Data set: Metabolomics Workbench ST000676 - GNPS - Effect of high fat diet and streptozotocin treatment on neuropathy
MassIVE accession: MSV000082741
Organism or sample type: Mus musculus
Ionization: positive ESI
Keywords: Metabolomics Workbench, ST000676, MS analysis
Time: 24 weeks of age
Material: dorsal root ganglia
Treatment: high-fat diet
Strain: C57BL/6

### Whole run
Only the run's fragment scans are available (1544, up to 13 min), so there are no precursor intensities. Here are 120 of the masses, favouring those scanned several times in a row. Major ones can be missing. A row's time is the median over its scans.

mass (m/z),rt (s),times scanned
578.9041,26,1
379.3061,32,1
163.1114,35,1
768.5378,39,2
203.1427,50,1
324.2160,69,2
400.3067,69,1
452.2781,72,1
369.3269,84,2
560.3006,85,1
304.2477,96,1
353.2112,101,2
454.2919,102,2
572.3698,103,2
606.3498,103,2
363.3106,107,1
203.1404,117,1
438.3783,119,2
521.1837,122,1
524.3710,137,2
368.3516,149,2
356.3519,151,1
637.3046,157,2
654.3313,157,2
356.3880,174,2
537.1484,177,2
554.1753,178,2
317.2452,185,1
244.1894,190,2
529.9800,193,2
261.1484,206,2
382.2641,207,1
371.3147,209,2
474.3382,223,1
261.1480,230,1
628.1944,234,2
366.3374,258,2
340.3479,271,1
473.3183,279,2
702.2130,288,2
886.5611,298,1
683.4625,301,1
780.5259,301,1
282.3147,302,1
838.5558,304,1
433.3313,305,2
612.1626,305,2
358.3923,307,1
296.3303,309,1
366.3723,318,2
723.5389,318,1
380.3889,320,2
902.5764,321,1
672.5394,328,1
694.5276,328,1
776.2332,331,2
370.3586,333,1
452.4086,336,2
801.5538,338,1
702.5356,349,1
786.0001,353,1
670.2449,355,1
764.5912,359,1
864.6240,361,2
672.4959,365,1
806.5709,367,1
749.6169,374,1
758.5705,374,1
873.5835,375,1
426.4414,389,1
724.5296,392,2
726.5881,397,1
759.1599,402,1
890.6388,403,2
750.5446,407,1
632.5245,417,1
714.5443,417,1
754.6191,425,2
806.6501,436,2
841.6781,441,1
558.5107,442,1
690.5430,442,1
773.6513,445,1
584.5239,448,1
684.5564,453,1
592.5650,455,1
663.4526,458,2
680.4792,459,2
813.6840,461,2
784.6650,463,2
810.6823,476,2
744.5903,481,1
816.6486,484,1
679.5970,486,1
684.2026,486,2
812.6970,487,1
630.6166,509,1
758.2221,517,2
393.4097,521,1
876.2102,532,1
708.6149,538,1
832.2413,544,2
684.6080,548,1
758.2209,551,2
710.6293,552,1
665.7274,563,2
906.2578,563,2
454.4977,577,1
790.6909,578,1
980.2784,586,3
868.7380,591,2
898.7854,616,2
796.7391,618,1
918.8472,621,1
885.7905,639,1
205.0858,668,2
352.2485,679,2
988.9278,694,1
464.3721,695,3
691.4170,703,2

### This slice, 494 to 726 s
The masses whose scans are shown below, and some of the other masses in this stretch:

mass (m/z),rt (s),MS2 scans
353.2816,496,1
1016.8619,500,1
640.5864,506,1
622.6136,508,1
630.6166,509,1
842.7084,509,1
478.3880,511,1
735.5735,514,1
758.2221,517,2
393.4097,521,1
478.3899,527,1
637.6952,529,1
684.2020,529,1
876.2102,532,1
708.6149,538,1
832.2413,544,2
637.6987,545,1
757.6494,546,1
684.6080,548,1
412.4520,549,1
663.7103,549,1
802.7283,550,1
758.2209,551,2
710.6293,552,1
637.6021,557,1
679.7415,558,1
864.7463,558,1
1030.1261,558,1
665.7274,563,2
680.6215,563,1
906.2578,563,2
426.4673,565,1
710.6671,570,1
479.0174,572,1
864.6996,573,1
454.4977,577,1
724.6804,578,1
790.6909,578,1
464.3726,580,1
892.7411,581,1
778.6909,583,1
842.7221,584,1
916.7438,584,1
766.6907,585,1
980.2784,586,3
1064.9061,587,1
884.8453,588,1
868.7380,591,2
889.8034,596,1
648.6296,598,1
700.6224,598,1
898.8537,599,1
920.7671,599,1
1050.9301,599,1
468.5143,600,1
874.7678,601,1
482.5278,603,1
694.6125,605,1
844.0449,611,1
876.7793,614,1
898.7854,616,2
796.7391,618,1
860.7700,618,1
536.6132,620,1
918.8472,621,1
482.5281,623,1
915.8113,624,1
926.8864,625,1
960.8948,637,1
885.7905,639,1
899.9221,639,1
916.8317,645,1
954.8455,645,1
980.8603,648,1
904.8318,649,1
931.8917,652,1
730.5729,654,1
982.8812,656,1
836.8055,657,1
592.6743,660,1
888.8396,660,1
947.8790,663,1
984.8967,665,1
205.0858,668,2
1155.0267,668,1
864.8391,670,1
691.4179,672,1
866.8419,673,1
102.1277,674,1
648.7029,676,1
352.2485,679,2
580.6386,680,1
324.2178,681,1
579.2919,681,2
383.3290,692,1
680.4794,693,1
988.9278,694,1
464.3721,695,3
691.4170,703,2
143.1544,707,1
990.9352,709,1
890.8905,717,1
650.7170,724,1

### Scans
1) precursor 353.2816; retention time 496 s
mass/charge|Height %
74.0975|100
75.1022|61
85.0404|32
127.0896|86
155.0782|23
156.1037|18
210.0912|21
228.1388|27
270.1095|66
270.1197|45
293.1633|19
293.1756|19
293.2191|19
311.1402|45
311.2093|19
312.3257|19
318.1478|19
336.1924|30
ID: By mass alone: 85.0404 C3H5N2O+, 74.0975 C4H12N+.

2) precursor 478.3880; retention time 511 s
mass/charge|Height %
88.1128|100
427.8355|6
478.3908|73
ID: Best ion formula, uncertain: C29H52NO4+. Likely class: Steroids and steroid derivatives.
Peaks:
  88.1128: C5H14N+
  478.3908: precursor

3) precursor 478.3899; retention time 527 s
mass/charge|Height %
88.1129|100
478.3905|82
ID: Best ion formula, uncertain: C29H52NO4+. Likely class: Steroids and steroid derivatives.
Peaks:
  88.1129: C5H14N+
  478.3905: precursor

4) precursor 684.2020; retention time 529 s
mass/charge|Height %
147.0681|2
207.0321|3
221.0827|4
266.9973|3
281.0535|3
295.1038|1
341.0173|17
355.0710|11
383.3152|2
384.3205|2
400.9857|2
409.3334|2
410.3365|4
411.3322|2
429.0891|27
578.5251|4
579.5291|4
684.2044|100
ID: Likely siloxane background ion.

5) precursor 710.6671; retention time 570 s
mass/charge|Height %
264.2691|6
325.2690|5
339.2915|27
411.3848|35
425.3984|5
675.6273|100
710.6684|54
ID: Composition C44H88NO5+; not identified further. Likely class: Glycerolipids.
Peaks:
  264.2691: C18H34N+
  411.3848: C26H51O3+
  425.3984: C27H53O3+
  675.6273: C44H83O4+ loss of H2O + NH3
  710.6684: precursor

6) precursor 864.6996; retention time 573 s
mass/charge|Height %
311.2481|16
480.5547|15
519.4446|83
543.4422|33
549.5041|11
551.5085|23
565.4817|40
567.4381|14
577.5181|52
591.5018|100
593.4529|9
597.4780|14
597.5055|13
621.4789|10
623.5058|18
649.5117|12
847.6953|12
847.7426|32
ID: Composition C55H94NO6+; not identified further. Likely class: Glycerolipids.
Peaks:
  519.4446: C36H57NO+•
  543.4422: C35H59O4+
  549.5041: C39H65O+
  551.5085: C38H65NO+•
  565.4817: C35H65O5+
  567.4381: C37H59O4+
  577.5181: C37H69O4+
  593.4529: C39H61O4+
  597.4780: C38H63NO4+•
  597.5055: C36H69O6+
  623.5058: C41H67O4+

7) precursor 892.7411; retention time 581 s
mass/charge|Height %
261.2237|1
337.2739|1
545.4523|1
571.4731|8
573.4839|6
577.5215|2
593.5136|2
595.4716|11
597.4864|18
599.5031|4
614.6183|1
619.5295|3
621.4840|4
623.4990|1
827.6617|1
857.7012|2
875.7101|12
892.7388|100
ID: Lipid: TG 54:8 (C57H94O6, [M+NH4]+). Sum composition; the individual chains are not resolved.
Peaks:
  337.2739: C21H37O3+
  571.4731: C37H63O4+
  573.4839: C37H65O4+
  593.5136: C37H69O5+
  595.4716: C39H63O4+
  597.4864: C39H65O4+
  599.5031: C39H67O4+
  619.5295: C39H71O5+
  621.4840: C41H65O4+
  623.4990: C41H67O4+
  857.7012: C57H93O5+ loss of H2O + NH3
  875.7101: C57H95O6+ loss of NH3
  892.7388: precursor

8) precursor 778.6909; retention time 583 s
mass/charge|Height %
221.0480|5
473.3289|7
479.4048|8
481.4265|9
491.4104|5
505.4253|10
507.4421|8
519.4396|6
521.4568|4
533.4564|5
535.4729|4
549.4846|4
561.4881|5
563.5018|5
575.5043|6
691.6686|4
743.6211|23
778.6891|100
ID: Level 3: TG 45:2 | C48H88O6 | [M+NH4]+.
Peaks:
  481.4265: C30H57O4+
  491.4104: C31H55O4+
  505.4253: C32H57O4+
  507.4421: C32H59O4+
  519.4396: C33H59O4+
  521.4568: C33H61O4+
  533.4564: C34H61O4+
  535.4729: C34H63O4+
  549.4846: C35H65O4+
  561.4881: C36H65O4+
  563.5018: C36H67O4+
  575.5043: C37H67O4+
  778.6891: precursor

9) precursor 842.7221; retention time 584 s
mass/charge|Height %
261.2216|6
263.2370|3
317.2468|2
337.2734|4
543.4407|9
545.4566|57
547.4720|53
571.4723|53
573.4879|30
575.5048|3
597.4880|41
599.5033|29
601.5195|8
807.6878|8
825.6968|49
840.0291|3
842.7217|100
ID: Lipid: TG 50:5 (C53H92O6, [M+NH4]+).
Peaks:
  261.2216: C18H29O+
  263.2370: C18H31O+
  317.2468: C21H33O2+
  337.2734: C21H37O3+
  543.4407: C35H59O4+
  545.4566: C35H61O4+
  547.4720: C35H63O4+
  571.4723: C37H63O4+
  573.4879: C37H65O4+
  575.5048: C37H67O4+
  597.4880: C39H65O4+
  599.5033: C39H67O4+
  601.5195: C39H69O4+
  807.6878: C53H91O5+ loss of H2O + NH3
  825.6968: C53H93O6+ loss of NH3
  842.7217: precursor

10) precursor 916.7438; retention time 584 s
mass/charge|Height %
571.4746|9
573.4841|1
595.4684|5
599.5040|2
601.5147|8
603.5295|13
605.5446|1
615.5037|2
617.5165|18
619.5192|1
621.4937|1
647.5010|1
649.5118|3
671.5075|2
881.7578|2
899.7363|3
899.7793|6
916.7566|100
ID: Composition C59H98NO6+; not identified further. Likely class: Glycerolipids.
Peaks:
  573.4841: C37H65O4+
  595.4684: C39H63O4+
  599.5040: C39H67O4+
  601.5147: C39H69O4+
  615.5037: C42H65NO2+•
  647.5010: C43H67O4+
  671.5075: C45H67O4+
  899.7363: C59H97NO5+•

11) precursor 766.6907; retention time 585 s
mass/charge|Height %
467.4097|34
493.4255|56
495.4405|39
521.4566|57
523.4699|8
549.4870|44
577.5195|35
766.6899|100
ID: triacylglycerol; TG 44:1; C47H88O6; [M+NH4]+. Only the total of carbons and double bonds is known.
Peaks:
  467.4097: C29H55O4+
  493.4255: C31H57O4+
  495.4405: C31H59O4+
  521.4566: C33H61O4+
  523.4699: C33H63O4+
  549.4870: C35H65O4+
  577.5195: C37H69O4+
  766.6899: precursor

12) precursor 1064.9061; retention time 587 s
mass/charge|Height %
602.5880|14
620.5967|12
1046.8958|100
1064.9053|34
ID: C64H122NO10+; most likely C64H121NO10 as [M+H]+. No structure assigned. Likely class: Sphingolipids.
Peaks:
  602.5880: C40H76NO2+
  620.5967: C40H78NO3+
  1046.8958: C64H120NO9+ loss of H2O
  1064.9053: precursor
Ranked candidates for C64H121NO10 [M+H]+:
  0.29 CCCCCCC=CCCCCCCCCCC(=O)OC1C(OCC(NC(=O)C(O)CCCCCCCCCCCCCCCCCCCC)C(O)C=CCCCCCCCCCCCCC)OC(CO)C(O)C1O
  0.71 other

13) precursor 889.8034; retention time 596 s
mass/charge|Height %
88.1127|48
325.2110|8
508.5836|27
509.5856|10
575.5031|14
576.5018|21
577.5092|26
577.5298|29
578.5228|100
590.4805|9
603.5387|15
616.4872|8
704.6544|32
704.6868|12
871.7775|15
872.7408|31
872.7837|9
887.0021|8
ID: Best ion formula, uncertain: C56H106NO6+. What was isolated is the M+1 isotope of that ion.

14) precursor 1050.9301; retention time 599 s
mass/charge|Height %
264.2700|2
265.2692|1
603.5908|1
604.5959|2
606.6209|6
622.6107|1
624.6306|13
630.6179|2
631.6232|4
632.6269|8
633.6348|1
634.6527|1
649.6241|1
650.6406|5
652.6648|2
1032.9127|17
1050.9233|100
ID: C64H124NO9+; most likely C64H123NO9 as [M+H]+. No structure assigned.
Peaks:
  264.2700: C18H34N+
  606.6209: C40H80NO2+
  622.6107: C40H80NO3+
  624.6306: C40H82NO3+
  630.6179: C42H80NO2+
  634.6527: C42H84NO2+
  650.6406: C42H84NO3+
  652.6648: C42H86NO3+
  1032.9127: C64H122NO8+ loss of H2O
  1050.9233: precursor
Ranked candidates for C64H123NO9 [M+H]+:
  0.17 CCCCCCCCCCCCCC=CC(O)C(COC1OC(CO)C(O)C(O)C1OC(=O)CCCCCCCCCCCCCCC)NC(=O)CCCCCCCCCCCCCCCCCCCCCCC (in silico)
  0.07 CCCCCCCCCCCCCC=CC(O)C(COC1OC(COC(=O)CCCCCCCCCCCCCCC)C(O)C(O)C1O)NC(=O)CCCCCCCCCCCCCCCCCCCCCCC (in silico)
  0.76 other

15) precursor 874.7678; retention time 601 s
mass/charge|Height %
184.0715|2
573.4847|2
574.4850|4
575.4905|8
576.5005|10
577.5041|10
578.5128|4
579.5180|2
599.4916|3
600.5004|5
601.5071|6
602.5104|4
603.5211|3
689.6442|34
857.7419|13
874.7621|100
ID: Best ion formula, uncertain: C58H100NO4+. This ion alone may not settle the call.
Peaks:
  573.4847: C37H65O4+
  574.4850: C36H64NO4+
  575.4905: C36H65NO4+•
  576.5005: C36H66NO4+
  577.5041: C36H67NO4+•
  578.5128: C36H68NO4+
  600.5004: C38H66NO4+
  601.5071: C38H67NO4+•
  602.5104: C38H68NO4+
  689.6442: C45H85O4+
  857.7419: C58H97O4+ loss of NH3
  874.7621: precursor

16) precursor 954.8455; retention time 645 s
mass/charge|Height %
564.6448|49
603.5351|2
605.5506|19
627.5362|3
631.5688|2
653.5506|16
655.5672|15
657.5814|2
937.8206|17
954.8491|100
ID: Composition C61H112NO6+; not identified further. Likely class: Glycerolipids.
Peaks:
  564.6448: C39H82N+
  603.5351: C39H71O4+
  605.5506: C39H73O4+
  627.5362: C41H71O4+
  631.5688: C41H75O4+
  653.5506: C43H73O4+
  655.5672: C43H75O4+
  657.5814: C43H77O4+
  937.8206: C61H109O6+ loss of NH3
  954.8491: precursor

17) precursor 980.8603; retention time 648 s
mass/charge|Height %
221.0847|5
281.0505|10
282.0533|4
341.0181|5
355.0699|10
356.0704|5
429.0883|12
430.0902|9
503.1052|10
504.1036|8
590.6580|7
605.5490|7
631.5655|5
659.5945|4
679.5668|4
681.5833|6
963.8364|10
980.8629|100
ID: Level 4: C63H114NO6+.
Peaks:
  221.0847: C15H11NO+•
  590.6580: C41H84N+
  605.5490: C39H73O4+
  631.5655: C41H75O4+
  659.5945: C43H79O4+
  679.5668: C45H75O4+
  681.5833: C45H77O4+
  963.8364: C63H111O6+ loss of NH3
  980.8629: precursor

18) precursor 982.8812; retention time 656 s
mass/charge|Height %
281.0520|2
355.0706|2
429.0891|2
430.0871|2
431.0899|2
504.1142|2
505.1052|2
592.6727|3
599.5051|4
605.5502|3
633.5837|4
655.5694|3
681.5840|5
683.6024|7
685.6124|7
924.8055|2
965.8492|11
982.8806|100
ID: The ion is best explained as C63H116NO6+.
Peaks:
  592.6727: C41H86N+
  599.5051: C39H67O4+
  605.5502: C39H73O4+
  633.5837: C41H77O4+
  655.5694: C43H75O4+
  681.5840: C45H77O4+
  685.6124: C45H81O4+
  924.8055: C59H106NO6+ loss of C4H10
  965.8492: C63H113O6+ loss of NH3
  982.8806: precursor

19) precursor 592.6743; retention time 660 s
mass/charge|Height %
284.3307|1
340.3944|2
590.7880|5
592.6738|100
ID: Best ion formula, uncertain: C41H86N+.

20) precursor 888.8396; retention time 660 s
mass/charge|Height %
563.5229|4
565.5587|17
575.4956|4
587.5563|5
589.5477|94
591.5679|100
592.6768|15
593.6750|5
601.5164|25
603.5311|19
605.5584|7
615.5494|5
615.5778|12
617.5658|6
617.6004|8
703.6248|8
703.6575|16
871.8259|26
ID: Best ion formula, uncertain: C57H110NO5+.
Peaks:
  565.5587: C37H73O3+
  591.5679: C39H75O3+
  592.6768: C41H86N+
  603.5311: C39H71O4+
  703.6248: C45H83O5+
  703.6575: C46H87O4+

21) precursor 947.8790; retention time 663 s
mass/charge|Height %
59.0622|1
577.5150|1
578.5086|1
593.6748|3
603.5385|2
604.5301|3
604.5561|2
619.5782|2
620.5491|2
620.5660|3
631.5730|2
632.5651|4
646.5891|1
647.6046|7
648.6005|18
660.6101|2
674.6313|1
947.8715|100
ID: Best ion formula, uncertain: C59H115N2O6+. This ion alone may not settle the call.
Peaks:
  593.6748: C40H85N2+
  603.5385: C39H71O4+
  604.5301: C38H70NO4+
  619.5782: C39H75N2O3+
  632.5651: C40H74NO4+
  647.6046: C41H79N2O3+
  660.6101: C39H82NO6+
  674.6313: C40H84NO6+
  947.8715: precursor

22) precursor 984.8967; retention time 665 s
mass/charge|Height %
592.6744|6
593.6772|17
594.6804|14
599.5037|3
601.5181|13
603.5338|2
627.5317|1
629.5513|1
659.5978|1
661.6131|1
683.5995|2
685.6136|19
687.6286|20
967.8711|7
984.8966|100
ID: Composition C63H118NO6+; not identified further. Likely class: Glycerolipids.
Peaks:
  592.6744: C41H86N+
  599.5037: C39H67O4+
  601.5181: C39H69O4+
  603.5338: C39H71O4+
  627.5317: C41H71O4+
  629.5513: C41H73O4+
  659.5978: C43H79O4+
  661.6131: C43H81O4+
  683.5995: C45H79O4+
  685.6136: C45H81O4+
  687.6286: C45H83O4+
  967.8711: C63H115O6+ loss of NH3
  984.8966: precursor

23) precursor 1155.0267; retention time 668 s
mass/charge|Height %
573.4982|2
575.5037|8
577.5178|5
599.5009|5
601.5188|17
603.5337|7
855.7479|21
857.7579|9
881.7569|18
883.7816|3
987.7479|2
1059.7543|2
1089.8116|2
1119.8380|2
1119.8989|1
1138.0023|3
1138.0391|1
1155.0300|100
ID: C73H136NO8+; most likely C73H132O8 as [M+NH4]+. No structure assigned. Likely class: Glycerolipids. This scan alone may not settle the call.
Peaks:
  855.7479: C55H99O6+
  857.7579: C55H101O6+
  881.7569: C57H101O6+
  1138.0023: C73H133O8+ loss of NH3
  1155.0300: precursor
Ranked candidates for C73H132O8 [M+NH4]+:
  0.20 CCCCCC=CCC=CCCCCCCCC(=O)OCC(COC(=O)CCCCCCCC=CCC=CCCCCC)OC(=O)CCCCCCCC(CCCCCCCCC)OC(=O)CCCCCCCCCCCCCCC
  0.16 CCCCCC=CCC=CCCCCCCCC(=O)OCC(COC(=O)CCCCCCCC=CCC=CCCCCC)OC(=O)CCCCCC(CCCCCCCCCCC)OC(=O)CCCCCCCCCCCCCCC
  0.12 CCCCCC=CCC=CCCCCCCCC(=O)OCC(COC(=O)CCCCCCCC=CCC=CCCCCC)OC(=O)CCCC(CCCCCCCCCCCCC)OC(=O)CCCCCCCCCCCCCCC
  0.52 other

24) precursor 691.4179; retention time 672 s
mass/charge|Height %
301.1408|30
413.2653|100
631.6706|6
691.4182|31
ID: Best ion formula, uncertain: C40H60NaO8+. This scan alone may not settle the call.
Peaks:
  301.1408: C16H22NaO4+
  413.2653: C24H38NaO4+
  691.4182: precursor

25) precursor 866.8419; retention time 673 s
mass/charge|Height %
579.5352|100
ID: Best ion formula, uncertain: C55H110NO5+.

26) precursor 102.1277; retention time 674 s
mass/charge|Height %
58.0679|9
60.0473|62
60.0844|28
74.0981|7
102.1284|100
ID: Best ion formula, uncertain: C6H16N+.

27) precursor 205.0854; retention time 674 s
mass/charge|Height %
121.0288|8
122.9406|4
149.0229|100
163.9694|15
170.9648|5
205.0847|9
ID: Likely Monobutyl phthalate, CCCCOC(=O)c1ccccc1C(=O)O or a close isomer (C12H14O4, [M+H-H2O]+). Likely class: Benzene and substituted derivatives.
Peaks:
  121.0288: C7H5O2+ loss of C5H8O
  149.0229: C8H5O3+ loss of C4H8
  205.0847: precursor
Ranked candidates for C12H14O4 [M+H-H2O]+:
  0.40 Monobutyl phthalate, CCCCOC(=O)c1ccccc1C(=O)O
  0.60 other

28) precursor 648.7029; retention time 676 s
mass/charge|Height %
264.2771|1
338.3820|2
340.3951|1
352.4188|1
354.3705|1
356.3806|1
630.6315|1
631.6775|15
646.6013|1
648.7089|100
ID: Neutral losses: NH3 to 631.6775. Candidate ion formulas, none certain: C44H90NO+ 0.65. Assuming C44H90NO+: fragments: 631.6775 C44H87O+, 340.3951 C23H50N+.

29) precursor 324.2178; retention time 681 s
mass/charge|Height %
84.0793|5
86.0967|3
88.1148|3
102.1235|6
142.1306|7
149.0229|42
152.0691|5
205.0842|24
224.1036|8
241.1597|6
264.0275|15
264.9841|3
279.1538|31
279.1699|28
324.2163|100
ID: Best ion formula, uncertain: C18H30NO4+. This scan alone may not settle the call.

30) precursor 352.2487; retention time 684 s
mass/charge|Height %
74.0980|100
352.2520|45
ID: Composition C20H34NO4+; not identified further. This scan alone may not settle the call.

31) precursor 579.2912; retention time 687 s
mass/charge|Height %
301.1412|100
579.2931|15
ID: Composition C32H44NaO8+; not identified further. This scan alone may not settle the call.
Peaks:
  301.1412: C16H22NaO4+
  579.2931: precursor

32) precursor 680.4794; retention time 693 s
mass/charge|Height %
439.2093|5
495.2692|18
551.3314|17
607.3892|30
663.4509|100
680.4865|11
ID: Likely Tris(2,4-di-tert-butylphenyl)phosphate, CC(C)(C)c1ccc(OP(=O)(Oc2ccc(C(C)(C)C)cc2C(C)(C)C)Oc2ccc(C(C)(C)C)cc2C(C)(C)C)c(C(C)(C)C)c1 or a close isomer (C42H63O4P, [M+NH4]+). Likely class: Organic phosphoric acids and derivatives.
Peaks:
  495.2692: C30H40O4P+
  551.3314: C34H48O4P+
  607.3892: C38H56O4P+ loss of C4H11N
  663.4509: C42H64O4P+ loss of NH3
  680.4865: precursor
Ranked candidates for C42H63O4P [M+NH4]+:
  0.36 Tris(2,4-di-tert-butylphenyl)phosphate, CC(C)(C)c1ccc(OP(=O)(Oc2ccc(C(C)(C)C)cc2C(C)(C)C)Oc2ccc(C(C)(C)C)cc2C(C)(C)C)c(C(C)(C)C)c1
  0.04 tris(3,5-ditert-butylphenyl) phosphate, CC(C)(C)c1cc(OP(=O)(Oc2cc(C(C)(C)C)cc(C(C)(C)C)c2)Oc2cc(C(C)(C)C)cc(C(C)(C)C)c2)cc(C(C)(C)C)c1
  0.60 other

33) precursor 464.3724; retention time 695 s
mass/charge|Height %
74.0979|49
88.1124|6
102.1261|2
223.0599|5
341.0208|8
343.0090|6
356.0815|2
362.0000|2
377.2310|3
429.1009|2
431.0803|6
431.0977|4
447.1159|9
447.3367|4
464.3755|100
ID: Best ion formula, uncertain: C28H50NO4+. This scan alone may not settle the call.

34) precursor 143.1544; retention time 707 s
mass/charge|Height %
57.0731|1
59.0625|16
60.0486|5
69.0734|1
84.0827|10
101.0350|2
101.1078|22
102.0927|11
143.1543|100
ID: Best ion formula, uncertain: C8H19N2+. This scan alone may not settle the call.

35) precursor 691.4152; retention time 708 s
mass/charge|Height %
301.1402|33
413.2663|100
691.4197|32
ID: Best ion formula, uncertain: C40H60NaO8+. This scan alone may not settle the call.
Peaks:
  301.1402: C16H22NaO4+
  691.4197: precursor

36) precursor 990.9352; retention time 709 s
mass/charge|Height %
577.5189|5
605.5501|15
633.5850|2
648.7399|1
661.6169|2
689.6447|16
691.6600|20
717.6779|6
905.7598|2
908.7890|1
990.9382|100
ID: Best ion formula, uncertain: C63H124NO6+.
Peaks:
  577.5189: C37H69O4+
  605.5501: C39H73O4+
  633.5850: C41H77O4+
  648.7399: C45H94N+
  661.6169: C43H81O4+
  689.6447: C45H85O4+
  691.6600: C45H87O4+
  717.6779: C47H89O4+
  990.9382: precursor

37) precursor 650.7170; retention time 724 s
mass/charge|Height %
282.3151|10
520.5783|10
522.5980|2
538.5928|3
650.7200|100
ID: Composition C44H92NO+; not identified further. Likely class: Organonitrogen compounds.
Peaks:
  282.3151: C19H40N+
  520.5783: C36H74N+
  522.5980: C36H76N+
  538.5928: C36H76NO+
  650.7200: precursor

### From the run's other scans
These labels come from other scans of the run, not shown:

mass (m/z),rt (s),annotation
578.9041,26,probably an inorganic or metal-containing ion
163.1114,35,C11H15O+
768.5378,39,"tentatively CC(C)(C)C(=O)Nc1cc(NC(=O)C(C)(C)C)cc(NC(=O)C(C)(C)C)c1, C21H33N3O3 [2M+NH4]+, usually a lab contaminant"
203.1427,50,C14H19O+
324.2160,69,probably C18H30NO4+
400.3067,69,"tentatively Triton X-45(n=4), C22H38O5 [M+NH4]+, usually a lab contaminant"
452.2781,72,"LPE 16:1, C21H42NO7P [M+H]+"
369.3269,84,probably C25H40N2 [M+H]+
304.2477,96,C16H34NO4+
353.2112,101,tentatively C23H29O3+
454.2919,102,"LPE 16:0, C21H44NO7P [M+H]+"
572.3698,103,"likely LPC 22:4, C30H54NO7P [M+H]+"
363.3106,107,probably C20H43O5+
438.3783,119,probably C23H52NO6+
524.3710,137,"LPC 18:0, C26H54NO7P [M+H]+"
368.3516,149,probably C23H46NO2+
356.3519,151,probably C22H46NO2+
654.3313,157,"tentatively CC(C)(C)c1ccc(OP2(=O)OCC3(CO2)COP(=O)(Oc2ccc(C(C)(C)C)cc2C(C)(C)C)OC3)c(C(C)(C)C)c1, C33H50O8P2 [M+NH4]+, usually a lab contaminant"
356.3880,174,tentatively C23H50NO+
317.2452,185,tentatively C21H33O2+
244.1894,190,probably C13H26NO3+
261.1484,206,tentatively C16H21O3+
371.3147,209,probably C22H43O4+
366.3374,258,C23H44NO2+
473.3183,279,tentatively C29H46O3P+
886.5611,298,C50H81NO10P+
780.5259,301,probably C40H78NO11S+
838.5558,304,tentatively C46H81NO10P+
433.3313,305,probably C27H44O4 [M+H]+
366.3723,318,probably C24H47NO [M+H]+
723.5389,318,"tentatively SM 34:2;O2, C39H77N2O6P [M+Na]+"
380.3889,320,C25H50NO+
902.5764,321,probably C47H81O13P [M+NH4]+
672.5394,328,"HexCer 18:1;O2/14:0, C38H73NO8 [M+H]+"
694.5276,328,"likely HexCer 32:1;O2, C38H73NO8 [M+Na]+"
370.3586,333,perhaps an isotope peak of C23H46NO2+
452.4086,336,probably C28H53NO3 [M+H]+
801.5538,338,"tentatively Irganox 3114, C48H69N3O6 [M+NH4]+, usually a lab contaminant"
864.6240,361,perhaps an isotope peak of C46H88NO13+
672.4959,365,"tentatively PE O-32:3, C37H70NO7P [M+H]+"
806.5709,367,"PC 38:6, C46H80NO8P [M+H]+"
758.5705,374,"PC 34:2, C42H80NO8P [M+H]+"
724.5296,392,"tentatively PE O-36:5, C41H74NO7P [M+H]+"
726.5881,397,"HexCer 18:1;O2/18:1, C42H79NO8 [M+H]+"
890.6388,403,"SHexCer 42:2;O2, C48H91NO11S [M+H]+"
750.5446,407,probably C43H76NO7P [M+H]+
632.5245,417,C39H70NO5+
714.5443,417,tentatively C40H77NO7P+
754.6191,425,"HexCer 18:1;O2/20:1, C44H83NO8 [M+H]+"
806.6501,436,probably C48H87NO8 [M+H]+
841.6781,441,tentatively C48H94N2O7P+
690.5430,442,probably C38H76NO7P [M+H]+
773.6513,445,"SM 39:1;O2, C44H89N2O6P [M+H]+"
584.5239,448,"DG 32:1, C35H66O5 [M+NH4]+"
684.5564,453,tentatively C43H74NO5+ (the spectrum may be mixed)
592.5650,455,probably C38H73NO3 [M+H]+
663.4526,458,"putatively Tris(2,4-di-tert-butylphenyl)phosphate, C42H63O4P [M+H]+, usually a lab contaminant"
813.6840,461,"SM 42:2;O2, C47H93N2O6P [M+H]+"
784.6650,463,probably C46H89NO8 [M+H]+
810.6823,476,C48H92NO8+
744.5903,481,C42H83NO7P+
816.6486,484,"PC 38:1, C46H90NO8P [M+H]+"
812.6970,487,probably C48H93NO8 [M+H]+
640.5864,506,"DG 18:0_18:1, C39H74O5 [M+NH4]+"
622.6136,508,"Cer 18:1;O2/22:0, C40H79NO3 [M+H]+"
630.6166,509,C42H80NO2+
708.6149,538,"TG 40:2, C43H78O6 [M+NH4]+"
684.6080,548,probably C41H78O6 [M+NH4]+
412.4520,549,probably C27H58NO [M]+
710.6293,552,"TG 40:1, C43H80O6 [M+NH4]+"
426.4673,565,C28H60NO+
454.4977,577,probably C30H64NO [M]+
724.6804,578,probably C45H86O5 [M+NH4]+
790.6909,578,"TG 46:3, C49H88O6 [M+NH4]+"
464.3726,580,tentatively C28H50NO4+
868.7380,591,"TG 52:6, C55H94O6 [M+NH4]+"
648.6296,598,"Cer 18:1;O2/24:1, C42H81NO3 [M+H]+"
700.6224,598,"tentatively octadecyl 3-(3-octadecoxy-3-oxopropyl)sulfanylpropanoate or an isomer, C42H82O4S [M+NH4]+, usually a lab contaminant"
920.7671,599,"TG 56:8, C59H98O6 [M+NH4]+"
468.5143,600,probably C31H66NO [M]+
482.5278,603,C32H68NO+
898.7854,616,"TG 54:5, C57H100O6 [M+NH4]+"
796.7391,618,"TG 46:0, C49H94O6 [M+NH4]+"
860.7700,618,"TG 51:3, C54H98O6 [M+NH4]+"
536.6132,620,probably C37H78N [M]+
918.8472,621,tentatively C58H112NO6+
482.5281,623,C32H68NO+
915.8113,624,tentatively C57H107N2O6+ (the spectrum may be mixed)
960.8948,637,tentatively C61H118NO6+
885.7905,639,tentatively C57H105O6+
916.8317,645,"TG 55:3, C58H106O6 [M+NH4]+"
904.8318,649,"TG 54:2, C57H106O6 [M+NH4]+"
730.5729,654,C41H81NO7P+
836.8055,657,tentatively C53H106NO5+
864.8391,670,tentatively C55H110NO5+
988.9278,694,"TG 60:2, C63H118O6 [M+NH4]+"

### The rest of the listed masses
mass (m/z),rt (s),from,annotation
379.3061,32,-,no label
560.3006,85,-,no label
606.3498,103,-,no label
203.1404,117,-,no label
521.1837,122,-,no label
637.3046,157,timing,"probably [M+H]+ of the molecule that gives 654.3313 (C33H50O8P2), usually a lab contaminant"
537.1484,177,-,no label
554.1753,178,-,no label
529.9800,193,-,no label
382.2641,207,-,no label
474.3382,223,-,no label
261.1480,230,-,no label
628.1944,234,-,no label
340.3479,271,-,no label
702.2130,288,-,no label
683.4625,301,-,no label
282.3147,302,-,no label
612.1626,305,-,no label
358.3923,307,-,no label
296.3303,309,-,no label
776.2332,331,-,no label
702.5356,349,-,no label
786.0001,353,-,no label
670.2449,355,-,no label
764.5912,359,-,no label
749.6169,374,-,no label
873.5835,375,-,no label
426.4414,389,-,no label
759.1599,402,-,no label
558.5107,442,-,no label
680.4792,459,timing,"probably [M+NH4]+ of the molecule that gives 663.4526 (putatively Tris(2,4-di-tert-butylphenyl)phosphate), usually a lab contaminant"
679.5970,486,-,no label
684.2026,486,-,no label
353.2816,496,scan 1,no label
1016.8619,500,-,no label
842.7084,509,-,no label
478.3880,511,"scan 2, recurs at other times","tentatively C29H52NO4+ (perhaps background, or a peak's tail)"
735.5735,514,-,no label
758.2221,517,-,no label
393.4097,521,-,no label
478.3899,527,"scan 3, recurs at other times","tentatively C29H52NO4+ (perhaps background, or a peak's tail)"
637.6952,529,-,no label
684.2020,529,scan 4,probably a siloxane background ion
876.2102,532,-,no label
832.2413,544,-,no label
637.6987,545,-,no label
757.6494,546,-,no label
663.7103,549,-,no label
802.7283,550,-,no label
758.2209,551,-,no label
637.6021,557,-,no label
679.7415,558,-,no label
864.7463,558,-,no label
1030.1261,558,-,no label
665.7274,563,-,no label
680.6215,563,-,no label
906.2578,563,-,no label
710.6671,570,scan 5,C44H88NO5+
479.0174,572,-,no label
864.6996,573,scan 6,C55H94NO6+
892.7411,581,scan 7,"TG 54:8, C57H94O6 [M+NH4]+"
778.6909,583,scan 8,"TG 45:2, C48H88O6 [M+NH4]+"
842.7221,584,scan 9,"TG 50:5, C53H92O6 [M+NH4]+"
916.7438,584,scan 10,C59H98NO6+
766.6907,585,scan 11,"TG 44:1, C47H88O6 [M+NH4]+"
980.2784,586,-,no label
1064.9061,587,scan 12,probably C64H121NO10 [M+H]+
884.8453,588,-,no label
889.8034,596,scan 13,perhaps an isotope peak of C56H106NO6+
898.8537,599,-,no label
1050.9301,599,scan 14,probably C64H123NO9 [M+H]+
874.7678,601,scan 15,tentatively C58H100NO4+
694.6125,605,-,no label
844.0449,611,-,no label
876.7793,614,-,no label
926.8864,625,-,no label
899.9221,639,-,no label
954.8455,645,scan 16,C61H112NO6+
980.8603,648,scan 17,C63H114NO6+
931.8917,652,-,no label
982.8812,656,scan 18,C63H116NO6+
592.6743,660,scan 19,tentatively C41H86N+
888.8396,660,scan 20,tentatively C57H110NO5+
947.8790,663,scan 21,tentatively C59H115N2O6+
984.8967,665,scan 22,C63H118NO6+
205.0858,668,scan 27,"likely Monobutyl phthalate or an isomer, C12H14O4 [M+H-H2O]+, usually a lab contaminant"
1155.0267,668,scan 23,probably C73H132O8 [M+NH4]+
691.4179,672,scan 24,tentatively C40H60NaO8+
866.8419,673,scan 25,perhaps an isotope peak of C55H110NO5+
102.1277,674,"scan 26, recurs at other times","tentatively C6H16N+ (perhaps background, or a peak's tail)"
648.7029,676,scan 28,no label
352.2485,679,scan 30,probably C20H34NO4+
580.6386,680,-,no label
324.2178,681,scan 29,tentatively C18H30NO4+
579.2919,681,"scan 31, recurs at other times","probably C32H44NaO8+ (perhaps background, or a peak's tail)"
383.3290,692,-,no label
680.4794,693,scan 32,"likely Tris(2,4-di-tert-butylphenyl)phosphate or an isomer, C42H63O4P [M+NH4]+, usually a lab contaminant"
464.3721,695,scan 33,tentatively C28H50NO4+
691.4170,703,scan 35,tentatively C40H60NaO8+
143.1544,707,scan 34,tentatively C8H19N2+
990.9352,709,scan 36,tentatively C63H124NO6+
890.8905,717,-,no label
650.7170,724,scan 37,C44H92NO+

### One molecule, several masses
- At 157 s, 2 masses probably come from one molecule, tentatively CC(C)(C)c1ccc(OP2(=O)OCC3(CO2)COP(=O)(Oc2ccc(C(C)(C)C)cc2C(C)(C)C)OC3)c(C(C)(C)C)c1 (C33H50O8P2), usually a lab contaminant: 654.3313 [M+NH4]+ and 637.3046 [M+H]+.
- At 458 s, 2 masses probably come from one molecule, putatively Tris(2,4-di-tert-butylphenyl)phosphate (C42H63O4P), usually a lab contaminant: 663.4526 [M+H]+ and 680.4792 [M+NH4]+.